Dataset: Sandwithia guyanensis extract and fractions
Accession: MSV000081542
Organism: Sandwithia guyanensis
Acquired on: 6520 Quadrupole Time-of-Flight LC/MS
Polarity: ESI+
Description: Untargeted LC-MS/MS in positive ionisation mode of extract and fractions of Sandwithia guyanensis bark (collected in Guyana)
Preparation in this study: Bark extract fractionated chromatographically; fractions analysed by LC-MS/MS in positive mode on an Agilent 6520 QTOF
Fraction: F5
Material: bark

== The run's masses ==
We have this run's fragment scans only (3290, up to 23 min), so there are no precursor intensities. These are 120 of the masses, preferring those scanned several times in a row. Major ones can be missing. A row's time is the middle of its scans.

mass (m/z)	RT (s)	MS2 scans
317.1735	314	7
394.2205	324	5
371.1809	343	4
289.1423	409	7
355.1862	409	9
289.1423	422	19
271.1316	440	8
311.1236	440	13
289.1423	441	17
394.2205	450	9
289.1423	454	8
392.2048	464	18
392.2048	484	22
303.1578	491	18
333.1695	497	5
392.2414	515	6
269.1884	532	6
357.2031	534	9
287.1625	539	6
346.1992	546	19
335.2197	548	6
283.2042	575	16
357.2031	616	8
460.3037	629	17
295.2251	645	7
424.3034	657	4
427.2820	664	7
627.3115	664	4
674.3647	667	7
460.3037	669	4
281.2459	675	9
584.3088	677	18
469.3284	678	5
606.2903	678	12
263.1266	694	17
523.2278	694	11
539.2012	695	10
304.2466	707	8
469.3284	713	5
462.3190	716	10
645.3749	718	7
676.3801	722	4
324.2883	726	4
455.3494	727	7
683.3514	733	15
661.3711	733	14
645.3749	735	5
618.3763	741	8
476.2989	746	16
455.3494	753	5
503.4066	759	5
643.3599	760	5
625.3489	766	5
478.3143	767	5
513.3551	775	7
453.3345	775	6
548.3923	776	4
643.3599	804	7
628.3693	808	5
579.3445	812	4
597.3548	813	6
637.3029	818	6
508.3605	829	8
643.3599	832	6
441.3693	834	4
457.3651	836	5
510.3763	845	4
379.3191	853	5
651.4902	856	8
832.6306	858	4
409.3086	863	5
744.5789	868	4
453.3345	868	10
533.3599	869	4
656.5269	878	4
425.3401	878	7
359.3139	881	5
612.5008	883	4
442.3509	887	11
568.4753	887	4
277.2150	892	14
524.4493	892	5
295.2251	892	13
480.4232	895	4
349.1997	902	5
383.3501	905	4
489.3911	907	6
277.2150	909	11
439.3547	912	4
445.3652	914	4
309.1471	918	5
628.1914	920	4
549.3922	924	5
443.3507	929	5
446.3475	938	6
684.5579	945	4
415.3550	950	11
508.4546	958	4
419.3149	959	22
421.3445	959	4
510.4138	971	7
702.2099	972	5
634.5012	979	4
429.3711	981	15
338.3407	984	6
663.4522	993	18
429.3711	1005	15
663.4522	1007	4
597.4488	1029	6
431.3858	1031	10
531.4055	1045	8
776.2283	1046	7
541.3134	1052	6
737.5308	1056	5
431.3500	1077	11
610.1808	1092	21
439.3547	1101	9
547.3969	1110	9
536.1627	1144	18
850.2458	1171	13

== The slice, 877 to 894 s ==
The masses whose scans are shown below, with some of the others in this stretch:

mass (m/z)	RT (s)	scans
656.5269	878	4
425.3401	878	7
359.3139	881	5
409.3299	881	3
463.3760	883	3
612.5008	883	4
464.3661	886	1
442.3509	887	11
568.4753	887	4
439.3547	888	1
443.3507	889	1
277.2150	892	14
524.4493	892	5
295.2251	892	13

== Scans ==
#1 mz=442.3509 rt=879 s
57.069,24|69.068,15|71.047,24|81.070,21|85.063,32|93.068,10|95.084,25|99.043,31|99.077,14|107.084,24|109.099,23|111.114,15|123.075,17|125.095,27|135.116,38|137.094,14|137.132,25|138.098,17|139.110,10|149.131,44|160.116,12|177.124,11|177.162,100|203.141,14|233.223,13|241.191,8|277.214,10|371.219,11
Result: Ion formula probably C25H48NO5+. Much of the strong signal is not assigned to this ion.

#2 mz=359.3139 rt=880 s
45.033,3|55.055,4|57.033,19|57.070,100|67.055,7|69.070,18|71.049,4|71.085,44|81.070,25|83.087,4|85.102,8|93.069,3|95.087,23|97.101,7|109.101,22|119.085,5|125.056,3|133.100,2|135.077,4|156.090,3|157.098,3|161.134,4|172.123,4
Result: Lipid MG 18:0 (C21H42O4, [M+H]+), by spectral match. Class: monoacylglycerol.
Fragment ions:
55.055 C4H7+
57.033 C3H5O+
57.070 C4H9+
67.055 C5H7+
69.070 C5H9+
71.085 C5H11+
81.070 C6H9+
85.102 C6H13+
97.101 C7H13+
109.101 C8H13+
119.085 C9H11+
133.100 C10H13+

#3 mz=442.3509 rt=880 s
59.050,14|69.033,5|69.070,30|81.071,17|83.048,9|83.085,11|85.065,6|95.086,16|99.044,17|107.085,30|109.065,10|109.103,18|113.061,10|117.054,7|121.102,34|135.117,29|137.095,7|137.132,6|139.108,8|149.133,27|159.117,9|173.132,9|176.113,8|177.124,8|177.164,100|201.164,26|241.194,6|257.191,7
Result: Ion formula probably C25H48NO5+. Estimated probability 0.81.
Fragment ions:
59.050 C3H7O+
69.033 C4H5O+
69.070 C5H9+
81.071 C6H9+
83.085 C6H11+
85.065 C5H9O+
95.086 C7H11+
99.044 C5H7O2+
107.085 C8H11+
109.065 C7H9O+
117.054 C5H9O3+
135.117 C10H15+
137.132 C10H17+
149.133 C11H17+
159.117 C12H15+
173.132 C13H17+
177.164 C13H21+
201.164 C15H21+

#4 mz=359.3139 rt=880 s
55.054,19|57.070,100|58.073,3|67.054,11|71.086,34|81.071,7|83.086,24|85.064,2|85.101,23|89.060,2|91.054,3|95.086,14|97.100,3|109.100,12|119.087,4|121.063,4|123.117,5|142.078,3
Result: MG 18:0, C21H42O4, [M+H]+ (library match).
Fragment ions:
55.054 C4H7+
57.070 C4H9+
67.054 C5H7+
71.086 C5H11+
81.071 C6H9+
83.086 C6H11+
85.064 C5H9O+
85.101 C6H13+
95.086 C7H11+
97.100 C7H13+
109.100 C8H13+
123.117 C9H15+

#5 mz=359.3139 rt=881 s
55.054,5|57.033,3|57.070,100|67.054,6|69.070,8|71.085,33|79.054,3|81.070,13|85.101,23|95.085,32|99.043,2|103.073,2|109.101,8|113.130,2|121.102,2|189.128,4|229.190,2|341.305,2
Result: MG 18:0, C21H42O4, [M+H]+ (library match). Class: monoacylglycerol.
Fragment ions:
55.054 C4H7+
57.033 C3H5O+
57.070 C4H9+
67.054 C5H7+
69.070 C5H9+
71.085 C5H11+
79.054 C6H7+
81.070 C6H9+
85.101 C6H13+
95.085 C7H11+
109.101 C8H13+
341.305 C21H41O3+ (H2O lost)

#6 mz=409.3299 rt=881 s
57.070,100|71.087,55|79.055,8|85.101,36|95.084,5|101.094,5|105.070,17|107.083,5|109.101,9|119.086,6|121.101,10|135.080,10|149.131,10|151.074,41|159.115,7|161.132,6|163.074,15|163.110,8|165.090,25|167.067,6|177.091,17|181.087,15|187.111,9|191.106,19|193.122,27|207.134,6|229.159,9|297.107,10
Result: Small ions: 135.080 C9H11O+, 119.086 C9H11+, 109.101 C8H13+, 105.070 C8H9+, 85.101 C6H13+, 79.055 C6H7+, 57.070 C4H9+.

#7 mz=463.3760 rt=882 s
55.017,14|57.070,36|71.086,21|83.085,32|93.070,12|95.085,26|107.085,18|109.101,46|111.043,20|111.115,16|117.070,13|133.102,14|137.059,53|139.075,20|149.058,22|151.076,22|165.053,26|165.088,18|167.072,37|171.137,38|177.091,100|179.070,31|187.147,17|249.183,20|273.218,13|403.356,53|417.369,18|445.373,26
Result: Ion formula C29H51O4+; adduct and structure open. Estimated probability 0.97.
Structure candidates for C29H50O4 [M+H]+, most likely first:
Alpha-Tocospiro A, CC(=O)C1(O)C(C)=C(C)C(=O)C12CCC(C)(CCCC(C)CCCC(C)CCCC(C)C)O2: 29%
(3beta,22R,23R,24S)-3,22,23-Trihydroxystigmastan-6-one, CCC(C(C)C)C(O)C(O)C(C)C1CCC2C3CC(=O)C4CC(O)CCC4(C)C3CCC12C: 5%
other: 66%
Fragment ions:
57.070 C4H9+
71.086 C5H11+
83.085 C6H11+
93.070 C7H9+
95.085 C7H11+
107.085 C8H11+
109.101 C8H13+
111.043 C6H7O2+
117.070 C9H9+
133.102 C10H13+
137.059 C8H9O2+
139.075 C8H11O2+
151.076 C9H11O2+
177.091 C11H13O2+
179.070 C10H11O3+
403.356 C27H47O2+ (C2H4O2 lost)

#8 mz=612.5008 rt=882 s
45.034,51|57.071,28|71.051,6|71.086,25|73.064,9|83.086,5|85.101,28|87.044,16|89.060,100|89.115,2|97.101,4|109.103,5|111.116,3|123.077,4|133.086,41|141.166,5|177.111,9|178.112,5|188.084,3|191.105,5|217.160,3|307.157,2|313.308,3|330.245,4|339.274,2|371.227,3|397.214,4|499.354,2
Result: Tentatively CCCCCCCCCCCCCCCCOCCOCCOCCOCCOCCOCCOCCOCCO or a related isomer (C32H66O9, [M+NH4]+). Estimated probability 0.66. Likely class: Organooxygen compounds.
Fragment ions:
45.034 C2H5O+
57.071 C4H9+
71.086 C5H11+
73.064 C4H9O+
83.086 C6H11+
85.101 C6H13+
87.044 C4H7O2+

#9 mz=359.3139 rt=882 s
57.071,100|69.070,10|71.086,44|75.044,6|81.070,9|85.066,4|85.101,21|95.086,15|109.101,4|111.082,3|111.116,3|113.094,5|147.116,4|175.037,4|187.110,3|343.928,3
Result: Level 3: C21H42O4 | [M+H]+ | MG 18:0 or isomer.
Fragment ions:
57.071 C4H9+
69.070 C5H9+
71.086 C5H11+
75.044 C3H7O2+
81.070 C6H9+
85.101 C6H13+
95.086 C7H11+
109.101 C8H13+
147.116 C11H15+

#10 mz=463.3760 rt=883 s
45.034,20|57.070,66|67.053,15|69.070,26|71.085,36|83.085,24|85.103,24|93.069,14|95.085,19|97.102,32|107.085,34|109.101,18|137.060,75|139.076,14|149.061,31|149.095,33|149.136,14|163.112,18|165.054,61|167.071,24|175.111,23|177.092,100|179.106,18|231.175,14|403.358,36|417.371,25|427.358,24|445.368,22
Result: Ion C29H51O4+, likely [M+H]+ of C29H50O4; structure open. Estimated probability 0.93.
Structure candidates for C29H50O4 [M+H]+, most likely first:
Alpha-Tocospiro A, CC(=O)C1(O)C(C)=C(C)C(=O)C12CCC(C)(CCCC(C)CCCC(C)CCCC(C)C)O2: 22%
CC(=O)C12OC(C)(CCCC(C)CCCC(C)CCCC(C)C)CCC1(O)C(=O)C(C)=C2C: 17%
CC1=C(C)C(=O)C2(CCC(C)(O)CCCC(C)CCCC(C)CCCC(C)C)OC2(C)C1=O: 3%
other: 58%
Fragment ions:
45.034 C2H5O+
57.070 C4H9+
69.070 C5H9+
71.085 C5H11+
83.085 C6H11+
93.069 C7H9+
95.085 C7H11+
97.102 C7H13+
107.085 C8H11+
109.101 C8H13+
137.060 C8H9O2+
163.112 C11H15O+
165.054 C9H9O3+
167.071 C9H11O3+
175.111 C12H15O+
177.092 C11H13O2+
179.106 C11H15O2+
231.175 C16H23O+
403.358 C27H47O2+ (C2H4O2 lost)
427.358 C29H47O2+ (2 H2O lost)
445.368 C29H49O3+ (H2O lost)

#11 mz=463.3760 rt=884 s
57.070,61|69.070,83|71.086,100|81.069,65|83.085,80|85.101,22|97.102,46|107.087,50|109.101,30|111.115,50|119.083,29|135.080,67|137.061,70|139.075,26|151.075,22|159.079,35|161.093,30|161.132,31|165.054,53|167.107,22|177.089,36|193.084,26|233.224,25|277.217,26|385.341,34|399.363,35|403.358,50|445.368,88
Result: Likely the lipid MG 26:4 (C29H50O4, [M+H]+). Estimated probability 0.74.
Fragment ions:
57.070 C4H9+
69.070 C5H9+
71.086 C5H11+
81.069 C6H9+
83.085 C6H11+
85.101 C6H13+
97.102 C7H13+
109.101 C8H13+
135.080 C9H11O+
139.075 C8H11O2+
151.075 C9H11O2+
161.132 C12H17+
165.054 C9H9O3+
167.107 C10H15O2+
277.217 C18H29O2+
399.363 C28H47O+ (CH2O2 + H2O lost)
403.358 C27H47O2+ (C2H4O2 lost)
445.368 C29H49O3+ (H2O lost)

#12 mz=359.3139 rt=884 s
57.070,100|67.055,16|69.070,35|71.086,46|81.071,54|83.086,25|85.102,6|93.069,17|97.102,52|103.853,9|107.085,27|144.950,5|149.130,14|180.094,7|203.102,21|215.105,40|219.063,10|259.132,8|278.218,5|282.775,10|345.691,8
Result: Ion formula C21H43O4+; adduct and structure open. Estimated probability 0.99.
Fragment ions:
57.070 C4H9+
67.055 C5H7+
69.070 C5H9+
71.086 C5H11+
81.071 C6H9+
83.086 C6H11+
85.102 C6H13+
97.102 C7H13+

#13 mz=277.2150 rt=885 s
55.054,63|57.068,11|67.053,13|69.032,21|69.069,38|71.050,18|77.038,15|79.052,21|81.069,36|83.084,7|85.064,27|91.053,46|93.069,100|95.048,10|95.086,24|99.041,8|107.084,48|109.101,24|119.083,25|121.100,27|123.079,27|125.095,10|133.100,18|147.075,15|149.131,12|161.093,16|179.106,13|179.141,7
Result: Ion formula C18H29O2+; adduct and structure open. Estimated probability 1.00.
Fragment ions:
55.054 C4H7+
69.069 C5H9+
71.050 C4H7O+
77.038 C6H5+
81.069 C6H9+
85.064 C5H9O+
93.069 C7H9+
95.086 C7H11+
109.101 C8H13+

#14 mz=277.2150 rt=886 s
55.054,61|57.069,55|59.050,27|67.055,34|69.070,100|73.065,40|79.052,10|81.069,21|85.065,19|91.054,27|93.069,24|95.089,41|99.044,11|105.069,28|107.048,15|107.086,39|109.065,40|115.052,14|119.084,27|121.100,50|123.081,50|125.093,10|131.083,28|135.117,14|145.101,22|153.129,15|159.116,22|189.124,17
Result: Ion formula C18H29O2+; adduct and structure open. Estimated probability 1.00.
Fragment ions:
55.054 C4H7+
57.069 C4H9+
59.050 C3H7O+
69.070 C5H9+
73.065 C4H9O+
81.069 C6H9+
85.065 C5H9O+
91.054 C7H7+
93.069 C7H9+
99.044 C5H7O2+
107.086 C8H11+
109.065 C7H9O+
123.081 C8H11O+
135.117 C10H15+
145.101 C11H13+

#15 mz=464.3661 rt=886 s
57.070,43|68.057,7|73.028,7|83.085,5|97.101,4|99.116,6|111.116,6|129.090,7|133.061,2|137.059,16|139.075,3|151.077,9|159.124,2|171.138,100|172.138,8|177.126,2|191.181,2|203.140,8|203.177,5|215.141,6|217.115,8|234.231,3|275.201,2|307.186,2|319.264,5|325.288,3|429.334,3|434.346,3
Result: Small ions: 171.138 C10H19O2+, 99.116 C7H15+, 83.085 C6H11+, 73.028 C3H5O2+, 57.070 C4H9+.

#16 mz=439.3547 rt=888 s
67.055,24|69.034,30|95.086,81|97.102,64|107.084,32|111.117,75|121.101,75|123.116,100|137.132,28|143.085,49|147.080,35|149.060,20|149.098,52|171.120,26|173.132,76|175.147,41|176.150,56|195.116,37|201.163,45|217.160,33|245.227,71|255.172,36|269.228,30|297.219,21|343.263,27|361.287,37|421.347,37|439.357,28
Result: Ion formula C30H47O2+; adduct and structure open. Estimated probability 0.93.
Fragment ions:
69.034 C4H5O+
95.086 C7H11+
97.102 C7H13+
111.117 C8H15+
137.132 C10H17+
143.085 C11H11+
147.080 C10H11O+
149.060 C9H9O2+
173.132 C13H17+
201.163 C15H21+
217.160 C15H21O+
245.227 C18H29+
343.263 C23H35O2+ (C7H12 lost)
421.347 C30H45O+ (H2O lost)
439.357 precursor

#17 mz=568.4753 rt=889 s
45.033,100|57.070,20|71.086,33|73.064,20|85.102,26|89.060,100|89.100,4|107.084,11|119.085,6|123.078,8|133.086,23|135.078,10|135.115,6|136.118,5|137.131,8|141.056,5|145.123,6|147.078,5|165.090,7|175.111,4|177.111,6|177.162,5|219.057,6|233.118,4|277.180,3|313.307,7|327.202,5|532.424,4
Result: Tentatively CCCCCCCCCCCCCCCCOCCOCCOCCOCCOCCOCCOCCO or a related isomer (C30H62O8, [M+NH4]+). Estimated probability 0.52. Likely class: Organooxygen compounds.
Fragment ions:
45.033 C2H5O+
57.070 C4H9+
71.086 C5H11+
73.064 C4H9O+
85.102 C6H13+
119.085 C9H11+
145.123 C8H17O2+
327.202 C14H31O8+

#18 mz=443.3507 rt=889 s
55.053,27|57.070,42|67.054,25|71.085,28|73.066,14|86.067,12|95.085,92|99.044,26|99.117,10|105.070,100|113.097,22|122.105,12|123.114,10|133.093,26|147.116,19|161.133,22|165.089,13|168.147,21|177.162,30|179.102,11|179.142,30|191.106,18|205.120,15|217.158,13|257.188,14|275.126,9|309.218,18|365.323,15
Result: Ion formula C29H47O3+; adduct and structure open. Estimated probability 0.95.
Structure candidates for C29H46O3 [M+H]+, most likely first:
Nandrolone undecanoate, CCCCCCCCCCC(=O)OC1CCC2C3CCC4=CC(=O)CCC4C3CCC12C: 37%
CC(=O)OC1CCC2(C)C(CC=C3C4CCC(C(C)CCCC(C)C)C4(C)CC4OC342)C1: 3%
other: 60%
Fragment ions:
57.070 C4H9+
67.054 C5H7+
71.085 C5H11+
73.066 C4H9O+
95.085 C7H11+
99.044 C5H7O2+
99.117 C7H15+
105.070 C8H9+
147.116 C11H15+
161.133 C12H17+
217.158 C15H21O+

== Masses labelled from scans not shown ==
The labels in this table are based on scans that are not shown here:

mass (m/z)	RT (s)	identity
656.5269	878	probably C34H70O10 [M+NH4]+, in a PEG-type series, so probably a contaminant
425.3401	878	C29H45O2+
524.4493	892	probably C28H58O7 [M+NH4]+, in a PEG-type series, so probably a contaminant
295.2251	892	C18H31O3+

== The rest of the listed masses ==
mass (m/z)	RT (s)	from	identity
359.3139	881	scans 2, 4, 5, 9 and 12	putatively MG 18:0, C21H42O4 [M+H]+
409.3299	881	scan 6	unassigned
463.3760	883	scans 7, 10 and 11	likely MG 26:4, C29H50O4 [M+H]+
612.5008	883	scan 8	tentatively CCCCCCCCCCCCCCCCOCCOCCOCCOCCOCCOCCOCCOCCO or an isomer, C32H66O9 [M+NH4]+, usually a lab contaminant
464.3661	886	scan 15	unassigned
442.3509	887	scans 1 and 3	tentatively C25H48NO5+ (the spectrum may be mixed)
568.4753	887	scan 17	tentatively CCCCCCCCCCCCCCCCOCCOCCOCCOCCOCCOCCOCCO or an isomer, C30H62O8 [M+NH4]+, usually a lab contaminant
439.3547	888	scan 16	C30H47O2+
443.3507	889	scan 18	C29H47O3+
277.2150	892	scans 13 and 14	C18H29O2+